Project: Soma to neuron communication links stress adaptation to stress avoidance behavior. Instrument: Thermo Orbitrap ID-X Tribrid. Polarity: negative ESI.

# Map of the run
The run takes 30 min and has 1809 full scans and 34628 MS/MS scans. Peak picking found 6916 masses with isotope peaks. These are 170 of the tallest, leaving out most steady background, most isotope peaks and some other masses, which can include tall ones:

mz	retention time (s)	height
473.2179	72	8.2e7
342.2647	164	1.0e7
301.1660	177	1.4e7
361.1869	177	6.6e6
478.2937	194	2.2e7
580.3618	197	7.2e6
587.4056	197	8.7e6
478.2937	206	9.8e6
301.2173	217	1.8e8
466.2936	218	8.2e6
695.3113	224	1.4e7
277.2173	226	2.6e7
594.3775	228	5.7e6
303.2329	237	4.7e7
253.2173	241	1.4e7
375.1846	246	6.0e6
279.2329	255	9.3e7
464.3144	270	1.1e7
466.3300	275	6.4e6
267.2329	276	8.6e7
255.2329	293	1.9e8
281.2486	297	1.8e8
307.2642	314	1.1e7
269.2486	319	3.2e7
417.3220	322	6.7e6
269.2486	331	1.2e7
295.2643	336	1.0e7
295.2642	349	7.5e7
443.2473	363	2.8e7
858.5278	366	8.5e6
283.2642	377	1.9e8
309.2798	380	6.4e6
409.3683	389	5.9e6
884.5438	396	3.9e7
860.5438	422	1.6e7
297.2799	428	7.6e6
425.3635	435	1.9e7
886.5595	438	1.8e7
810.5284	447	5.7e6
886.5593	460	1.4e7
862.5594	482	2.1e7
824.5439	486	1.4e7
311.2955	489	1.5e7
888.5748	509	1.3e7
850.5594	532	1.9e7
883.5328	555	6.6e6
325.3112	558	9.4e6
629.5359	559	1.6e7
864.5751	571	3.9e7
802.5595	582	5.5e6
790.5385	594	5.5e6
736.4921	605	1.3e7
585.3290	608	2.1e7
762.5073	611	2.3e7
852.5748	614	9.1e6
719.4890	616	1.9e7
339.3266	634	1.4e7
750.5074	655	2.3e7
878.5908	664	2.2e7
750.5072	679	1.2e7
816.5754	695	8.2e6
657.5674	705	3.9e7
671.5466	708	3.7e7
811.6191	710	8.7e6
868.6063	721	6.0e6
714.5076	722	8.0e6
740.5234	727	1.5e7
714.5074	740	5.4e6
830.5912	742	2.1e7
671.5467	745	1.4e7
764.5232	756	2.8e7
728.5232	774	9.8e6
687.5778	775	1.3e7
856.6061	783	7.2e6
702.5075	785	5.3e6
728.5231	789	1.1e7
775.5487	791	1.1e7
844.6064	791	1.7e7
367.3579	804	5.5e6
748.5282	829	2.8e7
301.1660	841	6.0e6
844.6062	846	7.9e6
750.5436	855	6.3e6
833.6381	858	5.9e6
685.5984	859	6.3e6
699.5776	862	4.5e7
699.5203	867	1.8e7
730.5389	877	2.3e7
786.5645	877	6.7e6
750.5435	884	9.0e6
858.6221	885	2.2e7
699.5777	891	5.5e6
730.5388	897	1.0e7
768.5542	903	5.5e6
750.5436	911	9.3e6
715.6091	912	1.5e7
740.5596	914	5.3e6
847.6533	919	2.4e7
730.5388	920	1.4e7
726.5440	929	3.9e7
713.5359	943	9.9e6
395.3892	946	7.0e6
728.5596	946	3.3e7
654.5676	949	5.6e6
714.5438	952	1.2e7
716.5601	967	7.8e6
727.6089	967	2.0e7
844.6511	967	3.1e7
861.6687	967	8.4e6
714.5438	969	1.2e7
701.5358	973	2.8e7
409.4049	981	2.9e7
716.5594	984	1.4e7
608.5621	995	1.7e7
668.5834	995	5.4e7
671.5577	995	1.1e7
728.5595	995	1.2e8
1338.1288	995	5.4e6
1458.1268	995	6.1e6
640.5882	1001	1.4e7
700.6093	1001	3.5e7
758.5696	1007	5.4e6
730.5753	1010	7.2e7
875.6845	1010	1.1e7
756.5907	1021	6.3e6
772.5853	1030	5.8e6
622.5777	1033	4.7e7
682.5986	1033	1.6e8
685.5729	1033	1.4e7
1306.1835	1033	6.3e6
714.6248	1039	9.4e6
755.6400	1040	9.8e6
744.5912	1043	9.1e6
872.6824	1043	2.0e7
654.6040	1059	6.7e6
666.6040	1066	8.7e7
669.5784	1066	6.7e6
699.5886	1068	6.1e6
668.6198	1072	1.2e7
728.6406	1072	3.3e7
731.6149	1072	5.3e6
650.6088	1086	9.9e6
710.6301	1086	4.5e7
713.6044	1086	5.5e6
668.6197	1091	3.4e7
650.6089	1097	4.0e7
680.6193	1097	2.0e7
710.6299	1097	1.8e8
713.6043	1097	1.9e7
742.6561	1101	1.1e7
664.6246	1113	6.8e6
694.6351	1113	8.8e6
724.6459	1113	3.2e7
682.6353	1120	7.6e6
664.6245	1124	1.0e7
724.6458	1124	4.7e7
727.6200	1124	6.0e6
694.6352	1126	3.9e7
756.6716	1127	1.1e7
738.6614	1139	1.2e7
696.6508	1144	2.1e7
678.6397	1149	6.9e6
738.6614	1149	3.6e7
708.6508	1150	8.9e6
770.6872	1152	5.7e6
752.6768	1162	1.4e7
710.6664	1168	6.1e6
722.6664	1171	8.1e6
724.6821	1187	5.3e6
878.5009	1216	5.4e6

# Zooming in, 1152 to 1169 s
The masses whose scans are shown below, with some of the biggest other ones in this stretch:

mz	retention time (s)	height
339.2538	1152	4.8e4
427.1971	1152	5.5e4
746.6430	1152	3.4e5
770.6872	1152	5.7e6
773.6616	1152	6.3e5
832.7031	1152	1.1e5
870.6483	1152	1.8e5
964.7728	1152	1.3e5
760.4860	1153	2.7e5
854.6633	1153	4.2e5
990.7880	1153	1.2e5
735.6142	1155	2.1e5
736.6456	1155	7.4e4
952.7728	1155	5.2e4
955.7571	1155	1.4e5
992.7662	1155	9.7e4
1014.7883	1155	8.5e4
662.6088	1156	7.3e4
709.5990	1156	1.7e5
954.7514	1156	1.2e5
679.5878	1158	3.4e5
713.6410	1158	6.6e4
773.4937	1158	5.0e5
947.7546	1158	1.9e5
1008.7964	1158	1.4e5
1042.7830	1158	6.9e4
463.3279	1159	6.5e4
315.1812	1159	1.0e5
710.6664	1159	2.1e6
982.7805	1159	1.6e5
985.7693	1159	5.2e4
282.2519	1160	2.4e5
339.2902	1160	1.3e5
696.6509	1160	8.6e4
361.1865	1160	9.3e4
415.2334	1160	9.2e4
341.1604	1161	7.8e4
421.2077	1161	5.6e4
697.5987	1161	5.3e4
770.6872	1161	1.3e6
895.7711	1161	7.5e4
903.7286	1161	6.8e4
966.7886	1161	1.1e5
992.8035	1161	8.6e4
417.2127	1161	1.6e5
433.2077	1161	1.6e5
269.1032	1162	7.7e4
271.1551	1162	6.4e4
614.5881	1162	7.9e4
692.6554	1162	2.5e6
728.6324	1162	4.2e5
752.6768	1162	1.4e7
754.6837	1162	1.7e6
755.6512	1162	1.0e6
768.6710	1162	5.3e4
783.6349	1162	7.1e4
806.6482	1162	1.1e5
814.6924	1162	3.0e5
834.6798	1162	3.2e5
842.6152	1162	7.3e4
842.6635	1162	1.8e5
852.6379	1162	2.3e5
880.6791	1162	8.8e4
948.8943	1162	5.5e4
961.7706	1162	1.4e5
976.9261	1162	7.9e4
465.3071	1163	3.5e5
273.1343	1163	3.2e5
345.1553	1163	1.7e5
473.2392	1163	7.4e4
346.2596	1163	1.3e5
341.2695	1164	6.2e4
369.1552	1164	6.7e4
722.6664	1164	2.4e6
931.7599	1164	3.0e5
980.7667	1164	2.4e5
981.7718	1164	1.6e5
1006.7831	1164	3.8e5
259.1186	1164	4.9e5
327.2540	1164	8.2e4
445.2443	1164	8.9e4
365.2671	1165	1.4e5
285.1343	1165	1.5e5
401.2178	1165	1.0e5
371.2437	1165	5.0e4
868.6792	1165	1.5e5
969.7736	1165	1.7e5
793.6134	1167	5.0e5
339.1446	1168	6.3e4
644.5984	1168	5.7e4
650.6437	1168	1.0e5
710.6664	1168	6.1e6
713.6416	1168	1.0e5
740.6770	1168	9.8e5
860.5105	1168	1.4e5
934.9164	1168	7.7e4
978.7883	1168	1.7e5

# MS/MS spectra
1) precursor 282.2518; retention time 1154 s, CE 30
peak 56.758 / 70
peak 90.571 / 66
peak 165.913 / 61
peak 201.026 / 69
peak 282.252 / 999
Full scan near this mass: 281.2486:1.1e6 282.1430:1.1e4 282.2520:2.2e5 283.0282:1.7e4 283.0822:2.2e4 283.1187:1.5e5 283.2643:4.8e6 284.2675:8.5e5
Ion formula probably C18H33O2-. What was isolated is the M+1 isotope of that ion.

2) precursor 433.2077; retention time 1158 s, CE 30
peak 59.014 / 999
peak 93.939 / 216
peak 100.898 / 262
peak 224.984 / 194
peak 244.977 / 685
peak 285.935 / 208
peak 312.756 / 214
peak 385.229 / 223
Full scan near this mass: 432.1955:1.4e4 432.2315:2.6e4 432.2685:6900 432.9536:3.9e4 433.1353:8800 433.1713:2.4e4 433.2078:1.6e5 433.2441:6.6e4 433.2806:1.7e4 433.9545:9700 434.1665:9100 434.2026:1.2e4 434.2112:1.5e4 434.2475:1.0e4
Ion formula probably C20H33O10-. A better scan would help confirm this. Some main peaks are unassigned, so the spectrum may be mixed. The spectrum may be mixed.

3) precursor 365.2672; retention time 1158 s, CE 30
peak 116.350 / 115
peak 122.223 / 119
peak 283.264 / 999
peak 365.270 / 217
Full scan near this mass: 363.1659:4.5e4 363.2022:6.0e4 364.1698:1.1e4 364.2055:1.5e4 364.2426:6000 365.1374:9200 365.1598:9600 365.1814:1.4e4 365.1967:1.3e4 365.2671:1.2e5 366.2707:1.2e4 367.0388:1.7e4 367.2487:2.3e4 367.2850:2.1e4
Ion formula probably C20H38NaO4-. This ion alone may not settle the call.
Assigned peaks: m/z 283.264 C18H35O2- | m/z 365.270 C20H38NaO4- (precursor)

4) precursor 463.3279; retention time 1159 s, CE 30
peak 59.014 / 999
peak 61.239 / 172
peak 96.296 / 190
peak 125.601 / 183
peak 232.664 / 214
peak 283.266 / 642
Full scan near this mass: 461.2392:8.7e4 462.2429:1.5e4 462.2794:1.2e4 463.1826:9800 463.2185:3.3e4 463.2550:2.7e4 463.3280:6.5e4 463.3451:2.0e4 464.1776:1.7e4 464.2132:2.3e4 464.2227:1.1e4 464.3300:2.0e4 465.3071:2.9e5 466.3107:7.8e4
Composition C24H47O8-; not identified further. This ion alone may not settle the call. The spectrum may be mixed.

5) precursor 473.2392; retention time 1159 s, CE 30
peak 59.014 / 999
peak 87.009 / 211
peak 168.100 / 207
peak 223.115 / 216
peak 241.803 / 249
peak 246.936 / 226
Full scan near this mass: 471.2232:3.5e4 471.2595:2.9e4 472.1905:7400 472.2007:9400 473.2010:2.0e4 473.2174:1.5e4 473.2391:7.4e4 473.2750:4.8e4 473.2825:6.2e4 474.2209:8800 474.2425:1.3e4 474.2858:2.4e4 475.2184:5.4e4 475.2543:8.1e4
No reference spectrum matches. No confident formula. The spectrum may be mixed.

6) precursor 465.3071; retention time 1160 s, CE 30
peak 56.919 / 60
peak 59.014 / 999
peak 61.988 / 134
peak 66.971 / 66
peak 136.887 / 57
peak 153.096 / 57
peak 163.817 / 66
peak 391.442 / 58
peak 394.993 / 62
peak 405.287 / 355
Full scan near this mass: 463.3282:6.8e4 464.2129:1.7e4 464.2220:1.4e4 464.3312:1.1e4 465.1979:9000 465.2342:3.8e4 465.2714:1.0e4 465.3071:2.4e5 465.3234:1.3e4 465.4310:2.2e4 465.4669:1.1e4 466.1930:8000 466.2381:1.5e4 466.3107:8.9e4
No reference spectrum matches. No confident formula. Mass differences fit C2H4O2 to 405.287.

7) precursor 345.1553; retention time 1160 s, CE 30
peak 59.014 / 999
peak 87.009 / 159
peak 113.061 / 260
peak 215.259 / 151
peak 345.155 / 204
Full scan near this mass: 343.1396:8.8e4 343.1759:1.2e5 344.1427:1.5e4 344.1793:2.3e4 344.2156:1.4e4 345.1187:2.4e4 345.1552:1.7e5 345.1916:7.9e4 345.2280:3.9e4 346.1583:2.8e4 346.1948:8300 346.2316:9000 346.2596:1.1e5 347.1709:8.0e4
Composition C16H25O8-; not identified further.
Assigned peaks: m/z 59.014 C2H3O2- | m/z 87.009 C3H3O3- | m/z 113.061 C6H9O2- | m/z 345.155 C16H25O8- (precursor)

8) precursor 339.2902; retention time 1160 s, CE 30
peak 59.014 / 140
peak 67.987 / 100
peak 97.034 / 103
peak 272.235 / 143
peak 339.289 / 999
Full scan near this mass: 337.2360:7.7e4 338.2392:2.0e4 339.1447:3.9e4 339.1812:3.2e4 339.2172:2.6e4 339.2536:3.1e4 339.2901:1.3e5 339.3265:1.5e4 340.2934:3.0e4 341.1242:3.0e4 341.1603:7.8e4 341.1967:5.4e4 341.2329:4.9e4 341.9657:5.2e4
Composition C21H39O3-; not identified further.
Assigned peaks: m/z 59.014 C2H3O2- | m/z 339.289 C21H39O3- (precursor)

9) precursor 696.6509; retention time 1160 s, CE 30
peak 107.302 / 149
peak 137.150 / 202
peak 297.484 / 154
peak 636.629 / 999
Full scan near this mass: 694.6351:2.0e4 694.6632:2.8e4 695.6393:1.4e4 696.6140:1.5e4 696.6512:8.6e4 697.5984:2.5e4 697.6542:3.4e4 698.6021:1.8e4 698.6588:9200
Composition C43H86NO5-; not identified further. A better scan would help confirm this.
Assigned peaks: m/z 636.629 C41H82NO3-

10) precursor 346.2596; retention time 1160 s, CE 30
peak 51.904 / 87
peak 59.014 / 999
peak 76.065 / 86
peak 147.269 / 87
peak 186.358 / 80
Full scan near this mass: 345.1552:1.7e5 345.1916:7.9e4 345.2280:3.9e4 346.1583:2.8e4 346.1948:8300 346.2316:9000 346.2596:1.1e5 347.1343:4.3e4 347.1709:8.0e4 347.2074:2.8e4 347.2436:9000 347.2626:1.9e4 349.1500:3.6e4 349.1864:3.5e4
Composition C18H36NO5-; not identified further.
Assigned peaks: m/z 59.014 C2H3O2-

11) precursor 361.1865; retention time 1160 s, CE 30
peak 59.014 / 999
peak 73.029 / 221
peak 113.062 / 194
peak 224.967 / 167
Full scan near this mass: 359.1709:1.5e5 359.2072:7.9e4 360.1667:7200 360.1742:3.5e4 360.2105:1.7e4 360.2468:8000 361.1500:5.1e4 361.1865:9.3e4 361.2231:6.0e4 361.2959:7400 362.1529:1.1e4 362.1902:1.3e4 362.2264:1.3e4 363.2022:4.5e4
Composition C17H29O8-; not identified further.
Assigned peaks: m/z 59.014 C2H3O2- | m/z 73.029 C3H5O2- | m/z 113.062 C6H9O2-

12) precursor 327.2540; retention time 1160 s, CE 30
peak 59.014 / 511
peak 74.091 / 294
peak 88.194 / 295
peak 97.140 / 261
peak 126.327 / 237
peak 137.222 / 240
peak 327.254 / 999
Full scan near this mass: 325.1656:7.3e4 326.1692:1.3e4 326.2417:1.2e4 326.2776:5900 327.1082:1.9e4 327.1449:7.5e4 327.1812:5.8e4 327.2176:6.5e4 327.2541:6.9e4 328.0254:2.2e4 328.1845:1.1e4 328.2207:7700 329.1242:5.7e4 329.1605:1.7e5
Composition C19H35O4-; not identified further. A better scan would help confirm this. The spectrum may be mixed.

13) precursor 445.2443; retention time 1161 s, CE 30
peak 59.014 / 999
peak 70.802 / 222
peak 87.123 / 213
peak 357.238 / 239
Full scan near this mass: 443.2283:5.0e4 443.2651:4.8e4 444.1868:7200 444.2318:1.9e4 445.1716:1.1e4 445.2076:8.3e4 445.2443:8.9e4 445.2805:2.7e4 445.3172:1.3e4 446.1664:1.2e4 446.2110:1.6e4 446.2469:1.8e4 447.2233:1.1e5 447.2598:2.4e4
Ion formula probably C22H37O9-. A better scan would help confirm this. The spectrum may be mixed.
Assigned peaks: m/z 59.014 C2H3O2-

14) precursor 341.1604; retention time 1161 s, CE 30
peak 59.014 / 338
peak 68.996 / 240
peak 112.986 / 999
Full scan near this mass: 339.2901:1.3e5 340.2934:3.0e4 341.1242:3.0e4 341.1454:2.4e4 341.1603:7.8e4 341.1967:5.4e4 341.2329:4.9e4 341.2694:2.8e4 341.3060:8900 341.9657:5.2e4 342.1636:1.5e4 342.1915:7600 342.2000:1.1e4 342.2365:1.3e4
Ion formula probably C17H25O7-. A better scan would help confirm this. Some main peaks are unassigned, so the spectrum may be mixed. The spectrum may be mixed.

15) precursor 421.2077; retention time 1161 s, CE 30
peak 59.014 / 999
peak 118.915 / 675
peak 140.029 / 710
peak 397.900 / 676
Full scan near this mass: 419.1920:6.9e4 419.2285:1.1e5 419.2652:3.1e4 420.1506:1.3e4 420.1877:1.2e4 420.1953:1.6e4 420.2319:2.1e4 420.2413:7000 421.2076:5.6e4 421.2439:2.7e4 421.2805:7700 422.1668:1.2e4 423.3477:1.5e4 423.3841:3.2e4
Ion formula probably C19H33O10-. A better scan would help confirm this. Some main peaks are unassigned, so the spectrum may be mixed.

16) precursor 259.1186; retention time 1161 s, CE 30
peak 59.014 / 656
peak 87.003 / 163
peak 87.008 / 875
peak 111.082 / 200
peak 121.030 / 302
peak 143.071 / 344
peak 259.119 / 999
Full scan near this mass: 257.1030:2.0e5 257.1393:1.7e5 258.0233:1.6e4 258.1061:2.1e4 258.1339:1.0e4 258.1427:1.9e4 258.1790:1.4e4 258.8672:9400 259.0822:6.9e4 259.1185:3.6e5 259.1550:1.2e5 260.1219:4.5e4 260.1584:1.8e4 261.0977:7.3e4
Composition C12H19O6-; not identified further.
Assigned peaks: m/z 59.014 C2H3O2- | m/z 87.008 C3H3O3- | m/z 111.082 C7H11O- | m/z 121.030 C7H5O2- | m/z 143.071 C7H11O3- | m/z 259.119 C12H19O6- (precursor)

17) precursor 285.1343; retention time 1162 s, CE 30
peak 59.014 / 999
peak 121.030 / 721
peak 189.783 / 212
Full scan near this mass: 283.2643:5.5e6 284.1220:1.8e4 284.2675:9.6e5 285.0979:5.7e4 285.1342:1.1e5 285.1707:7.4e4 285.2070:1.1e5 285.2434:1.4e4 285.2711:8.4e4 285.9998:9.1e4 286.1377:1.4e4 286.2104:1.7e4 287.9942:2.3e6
Composition C14H21O6-; not identified further.
Assigned peaks: m/z 59.014 C2H3O2- | m/z 121.030 C7H5O2-

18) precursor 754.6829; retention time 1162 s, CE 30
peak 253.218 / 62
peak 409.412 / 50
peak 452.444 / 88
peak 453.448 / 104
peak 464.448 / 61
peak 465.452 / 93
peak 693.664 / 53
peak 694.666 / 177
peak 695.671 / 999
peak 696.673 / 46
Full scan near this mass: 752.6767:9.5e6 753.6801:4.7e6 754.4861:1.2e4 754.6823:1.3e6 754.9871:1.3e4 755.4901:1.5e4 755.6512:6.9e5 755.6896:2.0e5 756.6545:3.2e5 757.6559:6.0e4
Ion formula probably C46H90NO6-. What was isolated is the M+2 isotope of that ion.

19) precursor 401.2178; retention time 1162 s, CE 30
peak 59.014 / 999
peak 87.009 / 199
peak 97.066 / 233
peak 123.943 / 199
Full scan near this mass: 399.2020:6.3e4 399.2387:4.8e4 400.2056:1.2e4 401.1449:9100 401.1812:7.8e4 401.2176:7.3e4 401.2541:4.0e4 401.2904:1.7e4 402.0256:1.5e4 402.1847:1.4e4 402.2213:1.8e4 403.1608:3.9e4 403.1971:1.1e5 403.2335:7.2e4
Composition C20H33O8-; not identified further.
Assigned peaks: m/z 59.014 C2H3O2- | m/z 87.009 C3H3O3- | m/z 97.066 C6H9O-

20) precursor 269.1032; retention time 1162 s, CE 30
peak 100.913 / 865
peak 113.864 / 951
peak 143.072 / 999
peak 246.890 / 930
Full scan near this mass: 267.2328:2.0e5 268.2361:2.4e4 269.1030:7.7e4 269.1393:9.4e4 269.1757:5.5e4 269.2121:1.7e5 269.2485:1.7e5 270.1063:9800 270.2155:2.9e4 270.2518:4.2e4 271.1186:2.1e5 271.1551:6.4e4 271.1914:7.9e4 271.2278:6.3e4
Composition C13H17O6-; not identified further. A better scan would help confirm this. The spectrum may be mixed.

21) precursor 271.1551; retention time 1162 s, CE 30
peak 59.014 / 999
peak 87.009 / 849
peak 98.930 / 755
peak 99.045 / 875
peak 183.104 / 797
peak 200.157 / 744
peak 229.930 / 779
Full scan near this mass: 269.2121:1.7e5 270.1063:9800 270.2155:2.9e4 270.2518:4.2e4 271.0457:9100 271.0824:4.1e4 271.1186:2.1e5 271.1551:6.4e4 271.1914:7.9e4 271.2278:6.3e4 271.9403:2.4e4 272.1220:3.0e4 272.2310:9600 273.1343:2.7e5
Ion formula probably C14H23O5-. This ion alone may not settle the call. The spectrum may be mixed.

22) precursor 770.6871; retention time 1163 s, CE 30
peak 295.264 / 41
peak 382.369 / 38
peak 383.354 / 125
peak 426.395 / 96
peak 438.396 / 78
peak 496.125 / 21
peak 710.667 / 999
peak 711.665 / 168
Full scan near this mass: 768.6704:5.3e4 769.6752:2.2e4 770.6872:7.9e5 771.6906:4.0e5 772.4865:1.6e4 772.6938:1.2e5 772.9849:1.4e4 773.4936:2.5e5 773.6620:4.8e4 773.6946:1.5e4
[M+CH3COO]- of Cer 44:0;O4, C44H89NO5.
Assigned peaks: m/z 295.264 C19H35O2- | m/z 383.354 C24H47O3- | m/z 426.395 C26H52NO3- | m/z 438.396 C27H52NO3- | m/z 710.667 C44H88NO5-

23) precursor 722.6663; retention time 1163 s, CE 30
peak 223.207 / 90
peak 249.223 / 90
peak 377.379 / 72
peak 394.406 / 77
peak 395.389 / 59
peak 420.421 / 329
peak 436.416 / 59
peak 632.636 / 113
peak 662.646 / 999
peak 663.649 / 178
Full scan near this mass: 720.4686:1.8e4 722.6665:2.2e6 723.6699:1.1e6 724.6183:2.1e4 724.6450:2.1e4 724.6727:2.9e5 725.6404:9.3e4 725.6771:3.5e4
Ion C45H88NO5-, likely [M+CH3COO]- of C43H85NO3; structure open. Class: Sphingolipids.
Assigned peaks: m/z 223.207 C15H27O- | m/z 249.223 C17H29O- | m/z 377.379 C26H49O- | m/z 394.406 C26H52NO- | m/z 395.389 C26H51O2- | m/z 420.421 C28H54NO- | m/z 436.416 C28H54NO2- | m/z 632.636 C42H82NO2- | m/z 662.646 C43H84NO3-

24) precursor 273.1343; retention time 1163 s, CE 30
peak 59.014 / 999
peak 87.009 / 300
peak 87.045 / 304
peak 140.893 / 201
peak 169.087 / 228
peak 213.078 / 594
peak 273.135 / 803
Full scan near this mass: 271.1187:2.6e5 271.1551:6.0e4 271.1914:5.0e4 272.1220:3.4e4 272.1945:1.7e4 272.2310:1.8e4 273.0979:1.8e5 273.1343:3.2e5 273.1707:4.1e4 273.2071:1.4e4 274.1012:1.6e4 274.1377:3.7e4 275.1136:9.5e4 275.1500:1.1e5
Composition C13H21O6-; not identified further.
Assigned peaks: m/z 59.014 C2H3O2- | m/z 87.009 C3H3O3- | m/z 87.045 C4H7O2- | m/z 169.087 C9H13O3- | m/z 213.078 C10H13O5- | m/z 273.135 C13H21O6- (precursor)

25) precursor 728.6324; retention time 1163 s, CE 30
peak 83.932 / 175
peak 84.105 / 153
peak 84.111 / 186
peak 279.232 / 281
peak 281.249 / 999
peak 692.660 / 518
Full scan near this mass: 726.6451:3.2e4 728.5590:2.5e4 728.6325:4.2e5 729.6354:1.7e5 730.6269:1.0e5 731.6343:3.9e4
A weak lead: Cer 44:1;O3, C44H87NO4, [M+Cl]-. This ion alone may not settle the call.
Assigned peaks: m/z 279.232 C18H31O2- | m/z 281.249 C18H33O2-

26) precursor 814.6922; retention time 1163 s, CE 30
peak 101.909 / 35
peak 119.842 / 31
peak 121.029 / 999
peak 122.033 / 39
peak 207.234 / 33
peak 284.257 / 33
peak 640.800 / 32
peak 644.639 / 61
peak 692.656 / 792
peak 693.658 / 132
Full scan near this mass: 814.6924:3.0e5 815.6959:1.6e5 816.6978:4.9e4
Ion formula probably C51H92NO6-. This ion alone may not settle the call.
Assigned peaks: m/z 121.029 C7H5O2- | m/z 692.656 C44H86NO4-

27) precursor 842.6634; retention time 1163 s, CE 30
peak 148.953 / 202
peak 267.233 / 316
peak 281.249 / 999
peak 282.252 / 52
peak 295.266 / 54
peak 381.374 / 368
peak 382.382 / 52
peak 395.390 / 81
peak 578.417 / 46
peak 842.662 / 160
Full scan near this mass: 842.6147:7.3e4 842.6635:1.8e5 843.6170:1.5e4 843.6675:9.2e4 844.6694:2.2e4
Lipid: PE 18:1_25:0 (C48H94NO8P, [M-H]-). Chain lengths come from the fragments; sn-positions and double-bond positions are open.
Assigned peaks: m/z 148.953 C2NO5P-• | m/z 267.233 C17H31O2- | m/z 281.249 C18H33O2- | m/z 381.374 C25H49O2- | m/z 395.390 C26H51O2- | m/z 842.662 C48H93NO8P- (precursor)

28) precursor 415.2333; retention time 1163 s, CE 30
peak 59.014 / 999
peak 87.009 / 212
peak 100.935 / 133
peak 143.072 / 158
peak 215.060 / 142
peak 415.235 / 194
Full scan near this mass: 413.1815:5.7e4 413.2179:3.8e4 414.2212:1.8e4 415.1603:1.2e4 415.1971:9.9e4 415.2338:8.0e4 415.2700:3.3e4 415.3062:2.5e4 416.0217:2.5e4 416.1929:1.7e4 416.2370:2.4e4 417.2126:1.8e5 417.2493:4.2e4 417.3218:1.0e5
Ion formula probably C21H35O8-. The spectrum may be mixed.
Assigned peaks: m/z 59.014 C2H3O2- | m/z 87.009 C3H3O3- | m/z 143.072 C7H11O3- | m/z 415.235 C21H35O8- (precursor)

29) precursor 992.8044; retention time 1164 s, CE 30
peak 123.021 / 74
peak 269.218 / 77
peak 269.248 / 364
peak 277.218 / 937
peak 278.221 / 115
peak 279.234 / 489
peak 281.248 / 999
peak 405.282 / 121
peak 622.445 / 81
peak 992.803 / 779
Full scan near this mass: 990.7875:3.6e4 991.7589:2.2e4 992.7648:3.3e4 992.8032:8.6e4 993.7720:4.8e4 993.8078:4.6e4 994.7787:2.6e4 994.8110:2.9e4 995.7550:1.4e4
Ion formula probably C59H111NO8P-. The call may need more than this one scan.
Candidates for C59H112NO8P [M-H]-, with the chance of each: CCCCCC=CCC=CCCCCCCCC(=O)OC(COC=CCCCCCCCCCCCCCCCC)COP(=O)(O)OCCNC(=O)CCCCCCCCCCCCCCCCC: 0.25 | CCCCCC=CCC=CCCCCCCCC(=O)OC(COC=CCCCCCCCCCCCCCCCCCC)COP(=O)(O)OCCNC(=O)CCCCCCCCCCCCCCC: 0.03 | something else: 0.72
Assigned peaks: m/z 123.021 C3H8O3P- | m/z 269.248 C17H33O2- | m/z 277.218 C18H29O2- | m/z 279.234 C18H31O2- | m/z 281.248 C18H33O2- | m/z 622.445 C32H65NO8P- | m/z 992.803 C59H111NO8P- (precursor)

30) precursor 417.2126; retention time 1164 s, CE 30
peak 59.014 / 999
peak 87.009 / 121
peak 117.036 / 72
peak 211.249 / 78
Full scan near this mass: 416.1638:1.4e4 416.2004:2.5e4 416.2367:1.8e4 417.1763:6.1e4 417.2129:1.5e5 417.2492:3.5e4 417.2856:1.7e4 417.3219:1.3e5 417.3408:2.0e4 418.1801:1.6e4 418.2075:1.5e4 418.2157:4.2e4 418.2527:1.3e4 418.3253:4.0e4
Ion formula probably C20H33O9-. The spectrum may be mixed.
Assigned peaks: m/z 59.014 C2H3O2- | m/z 87.009 C3H3O3-

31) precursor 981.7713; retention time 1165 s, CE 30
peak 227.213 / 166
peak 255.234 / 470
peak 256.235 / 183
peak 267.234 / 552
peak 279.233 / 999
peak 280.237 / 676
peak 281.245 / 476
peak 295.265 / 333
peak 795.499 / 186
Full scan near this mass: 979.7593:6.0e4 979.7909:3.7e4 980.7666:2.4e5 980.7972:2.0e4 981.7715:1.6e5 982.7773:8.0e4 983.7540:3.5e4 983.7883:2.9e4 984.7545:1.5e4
Ion formula probably C57H107NO9P-. What was isolated is the M+1 isotope of that ion.

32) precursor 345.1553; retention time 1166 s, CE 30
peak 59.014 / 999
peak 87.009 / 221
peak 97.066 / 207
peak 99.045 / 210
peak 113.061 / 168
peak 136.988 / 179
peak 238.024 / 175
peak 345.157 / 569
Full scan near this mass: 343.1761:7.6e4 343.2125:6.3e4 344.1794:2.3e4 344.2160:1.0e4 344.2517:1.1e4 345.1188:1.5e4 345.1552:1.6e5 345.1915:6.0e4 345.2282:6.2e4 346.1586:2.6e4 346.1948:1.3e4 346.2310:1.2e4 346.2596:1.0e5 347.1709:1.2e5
Composition C16H25O8-; not identified further.
Assigned peaks: m/z 59.014 C2H3O2- | m/z 87.009 C3H3O3- | m/z 97.066 C6H9O- | m/z 99.045 C5H7O2- | m/z 113.061 C6H9O2- | m/z 345.157 C16H25O8- (precursor)

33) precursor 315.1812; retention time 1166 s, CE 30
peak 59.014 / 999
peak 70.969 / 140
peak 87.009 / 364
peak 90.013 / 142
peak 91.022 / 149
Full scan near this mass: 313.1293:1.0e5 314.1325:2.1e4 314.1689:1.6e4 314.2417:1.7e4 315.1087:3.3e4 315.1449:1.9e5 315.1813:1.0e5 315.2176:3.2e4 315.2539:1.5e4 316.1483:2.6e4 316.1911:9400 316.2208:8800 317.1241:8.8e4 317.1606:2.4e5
Composition C16H27O6-; not identified further.
Assigned peaks: m/z 59.014 C2H3O2- | m/z 87.009 C3H3O3-

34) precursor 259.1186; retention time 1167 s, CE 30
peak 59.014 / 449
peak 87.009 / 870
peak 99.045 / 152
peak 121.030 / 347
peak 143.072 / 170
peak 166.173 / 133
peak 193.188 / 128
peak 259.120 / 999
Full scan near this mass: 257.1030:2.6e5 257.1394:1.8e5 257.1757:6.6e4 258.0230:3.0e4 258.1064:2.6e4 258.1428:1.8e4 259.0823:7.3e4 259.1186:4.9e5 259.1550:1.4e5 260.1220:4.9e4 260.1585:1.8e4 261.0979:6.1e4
Composition C12H19O6-; not identified further.
Assigned peaks: m/z 59.014 C2H3O2- | m/z 87.009 C3H3O3- | m/z 99.045 C5H7O2- | m/z 121.030 C7H5O2- | m/z 143.072 C7H11O3- | m/z 259.120 C12H19O6- (precursor)

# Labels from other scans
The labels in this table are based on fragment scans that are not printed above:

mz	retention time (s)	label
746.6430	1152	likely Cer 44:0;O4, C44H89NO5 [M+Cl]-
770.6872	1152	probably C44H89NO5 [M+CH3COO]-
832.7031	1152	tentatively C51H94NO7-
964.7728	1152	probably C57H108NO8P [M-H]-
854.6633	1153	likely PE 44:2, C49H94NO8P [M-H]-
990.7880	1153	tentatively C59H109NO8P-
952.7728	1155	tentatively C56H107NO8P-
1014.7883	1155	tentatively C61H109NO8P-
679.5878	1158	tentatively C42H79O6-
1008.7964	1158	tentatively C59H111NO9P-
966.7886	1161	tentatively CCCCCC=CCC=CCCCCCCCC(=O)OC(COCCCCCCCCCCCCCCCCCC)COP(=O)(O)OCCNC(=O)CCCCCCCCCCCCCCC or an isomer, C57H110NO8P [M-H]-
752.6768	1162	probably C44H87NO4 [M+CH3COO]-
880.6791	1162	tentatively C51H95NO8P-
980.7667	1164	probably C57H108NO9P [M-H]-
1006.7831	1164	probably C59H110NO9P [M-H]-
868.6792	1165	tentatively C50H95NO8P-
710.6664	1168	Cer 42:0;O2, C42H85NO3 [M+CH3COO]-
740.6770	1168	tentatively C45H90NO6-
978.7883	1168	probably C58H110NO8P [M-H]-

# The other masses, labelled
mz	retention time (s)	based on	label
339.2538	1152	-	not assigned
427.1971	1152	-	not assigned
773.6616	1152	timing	probably [M+NO3]- of the molecule that gives 746.6430 (likely Cer 44:0;O4)
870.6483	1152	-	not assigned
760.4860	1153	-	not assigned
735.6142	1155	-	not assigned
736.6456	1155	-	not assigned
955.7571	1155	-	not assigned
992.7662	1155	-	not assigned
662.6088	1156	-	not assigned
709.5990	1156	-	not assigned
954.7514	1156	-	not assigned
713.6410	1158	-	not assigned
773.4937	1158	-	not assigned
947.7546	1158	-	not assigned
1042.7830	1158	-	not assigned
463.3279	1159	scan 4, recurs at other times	probably C24H47O8- (the spectrum may be mixed) (perhaps background, or a peak's tail)
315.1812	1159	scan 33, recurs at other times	C16H27O6- (perhaps background, or a peak's tail)
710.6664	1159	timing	probably [M-H]- of the molecule that gives 770.6872 (Cer 44:0;O4)
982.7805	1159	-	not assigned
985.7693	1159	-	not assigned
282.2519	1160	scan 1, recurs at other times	perhaps an isotope peak of C18H33O2- (perhaps background, or a peak's tail)
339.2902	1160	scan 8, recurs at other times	C21H39O3- (perhaps background, or a peak's tail)
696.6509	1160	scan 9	probably C43H86NO5-
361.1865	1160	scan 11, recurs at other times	C17H29O8- (perhaps background, or a peak's tail)
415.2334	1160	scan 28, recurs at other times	tentatively C21H35O8- (the spectrum may be mixed) (perhaps background, or a peak's tail)
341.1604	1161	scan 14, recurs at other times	tentatively C17H25O7- (the spectrum may be mixed) (perhaps background, or a peak's tail)
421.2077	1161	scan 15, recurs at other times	tentatively C19H33O10- (the spectrum may be mixed) (perhaps background, or a peak's tail)
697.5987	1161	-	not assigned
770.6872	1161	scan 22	Cer 44:0;O4, C44H89NO5 [M+CH3COO]-
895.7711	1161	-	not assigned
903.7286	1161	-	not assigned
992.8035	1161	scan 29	tentatively C59H111NO8P-
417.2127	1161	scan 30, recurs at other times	tentatively C20H33O9- (the spectrum may be mixed) (perhaps background, or a peak's tail)
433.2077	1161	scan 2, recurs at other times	tentatively C20H33O10- (the spectrum may be mixed) (perhaps background, or a peak's tail)
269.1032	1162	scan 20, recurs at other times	probably C13H17O6- (the spectrum may be mixed) (perhaps background, or a peak's tail)
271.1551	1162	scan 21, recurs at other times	tentatively C14H23O5- (the spectrum may be mixed) (perhaps background, or a peak's tail)
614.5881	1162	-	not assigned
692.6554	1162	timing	probably [M-H]- of the molecule that gives 728.6324 (tentatively Cer 44:1;O3)
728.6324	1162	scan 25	tentatively Cer 44:1;O3, C44H87NO4 [M+Cl]-
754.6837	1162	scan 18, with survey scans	probably an isotope peak of 752.6768
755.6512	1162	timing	probably [M+NO3]- of the molecule that gives 728.6324 (tentatively Cer 44:1;O3)
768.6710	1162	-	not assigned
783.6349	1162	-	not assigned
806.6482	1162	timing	probably [M+CF3COO]- of the molecule that gives 728.6324 (tentatively Cer 44:1;O3)
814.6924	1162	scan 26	tentatively C51H92NO6-
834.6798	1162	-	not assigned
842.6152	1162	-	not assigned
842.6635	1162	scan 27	PE 18:1_25:0, C48H94NO8P [M-H]-
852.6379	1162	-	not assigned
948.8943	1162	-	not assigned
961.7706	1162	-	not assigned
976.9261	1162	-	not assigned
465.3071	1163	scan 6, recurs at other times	not assigned (perhaps background, or a peak's tail)
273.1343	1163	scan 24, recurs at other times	C13H21O6- (perhaps background, or a peak's tail)
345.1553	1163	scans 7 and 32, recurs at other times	C16H25O8- (perhaps background, or a peak's tail)
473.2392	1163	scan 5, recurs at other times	not assigned (perhaps background, or a peak's tail)
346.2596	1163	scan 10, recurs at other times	C18H36NO5- (perhaps background, or a peak's tail)
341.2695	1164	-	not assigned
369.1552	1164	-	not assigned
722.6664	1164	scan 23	probably C43H85NO3 [M+CH3COO]-
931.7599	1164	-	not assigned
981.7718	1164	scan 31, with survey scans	probably an isotope peak of 980.7667
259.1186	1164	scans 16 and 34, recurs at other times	C12H19O6- (perhaps background, or a peak's tail)
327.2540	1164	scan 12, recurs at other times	probably C19H35O4- (the spectrum may be mixed) (perhaps background, or a peak's tail)
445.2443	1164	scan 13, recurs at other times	tentatively C22H37O9- (the spectrum may be mixed) (perhaps background, or a peak's tail)
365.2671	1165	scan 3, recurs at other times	tentatively C20H38NaO4- (perhaps background, or a peak's tail)
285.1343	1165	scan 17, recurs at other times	C14H21O6- (perhaps background, or a peak's tail)
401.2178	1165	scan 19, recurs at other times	C20H33O8- (perhaps background, or a peak's tail)
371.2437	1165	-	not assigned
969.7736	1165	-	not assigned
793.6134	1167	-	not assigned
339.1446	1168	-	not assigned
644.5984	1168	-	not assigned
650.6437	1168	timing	probably [M-H]- of the molecule that gives 710.6664 (Cer 42:0;O2)
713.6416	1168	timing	probably [M+NO3]- of the molecule that gives 710.6664 (Cer 42:0;O2)
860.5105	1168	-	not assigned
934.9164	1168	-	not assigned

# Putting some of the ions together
- At 1152 s, 2 masses probably come from one molecule, likely Cer 44:0;O4 (C44H89NO5): 746.6430 [M+Cl]- and 773.6616 [M+NO3]-.
- At 1161 s, 2 masses probably come from one molecule, Cer 44:0;O4 (C44H89NO5): 770.6872 [M+CH3COO]- and 710.6664 [M-H]-.
- At 1162 s, 4 masses probably come from one molecule, tentatively Cer 44:1;O3 (C44H87NO4): 728.6324 [M+Cl]-, 692.6554 [M-H]-, 755.6512 [M+NO3]- and 806.6482 [M+CF3COO]-.
- At 1168 s, 3 masses probably come from one molecule, Cer 42:0;O2 (C42H85NO3): 710.6664 [M+CH3COO]-, 650.6437 [M-H]- and 713.6416 [M+NO3]-.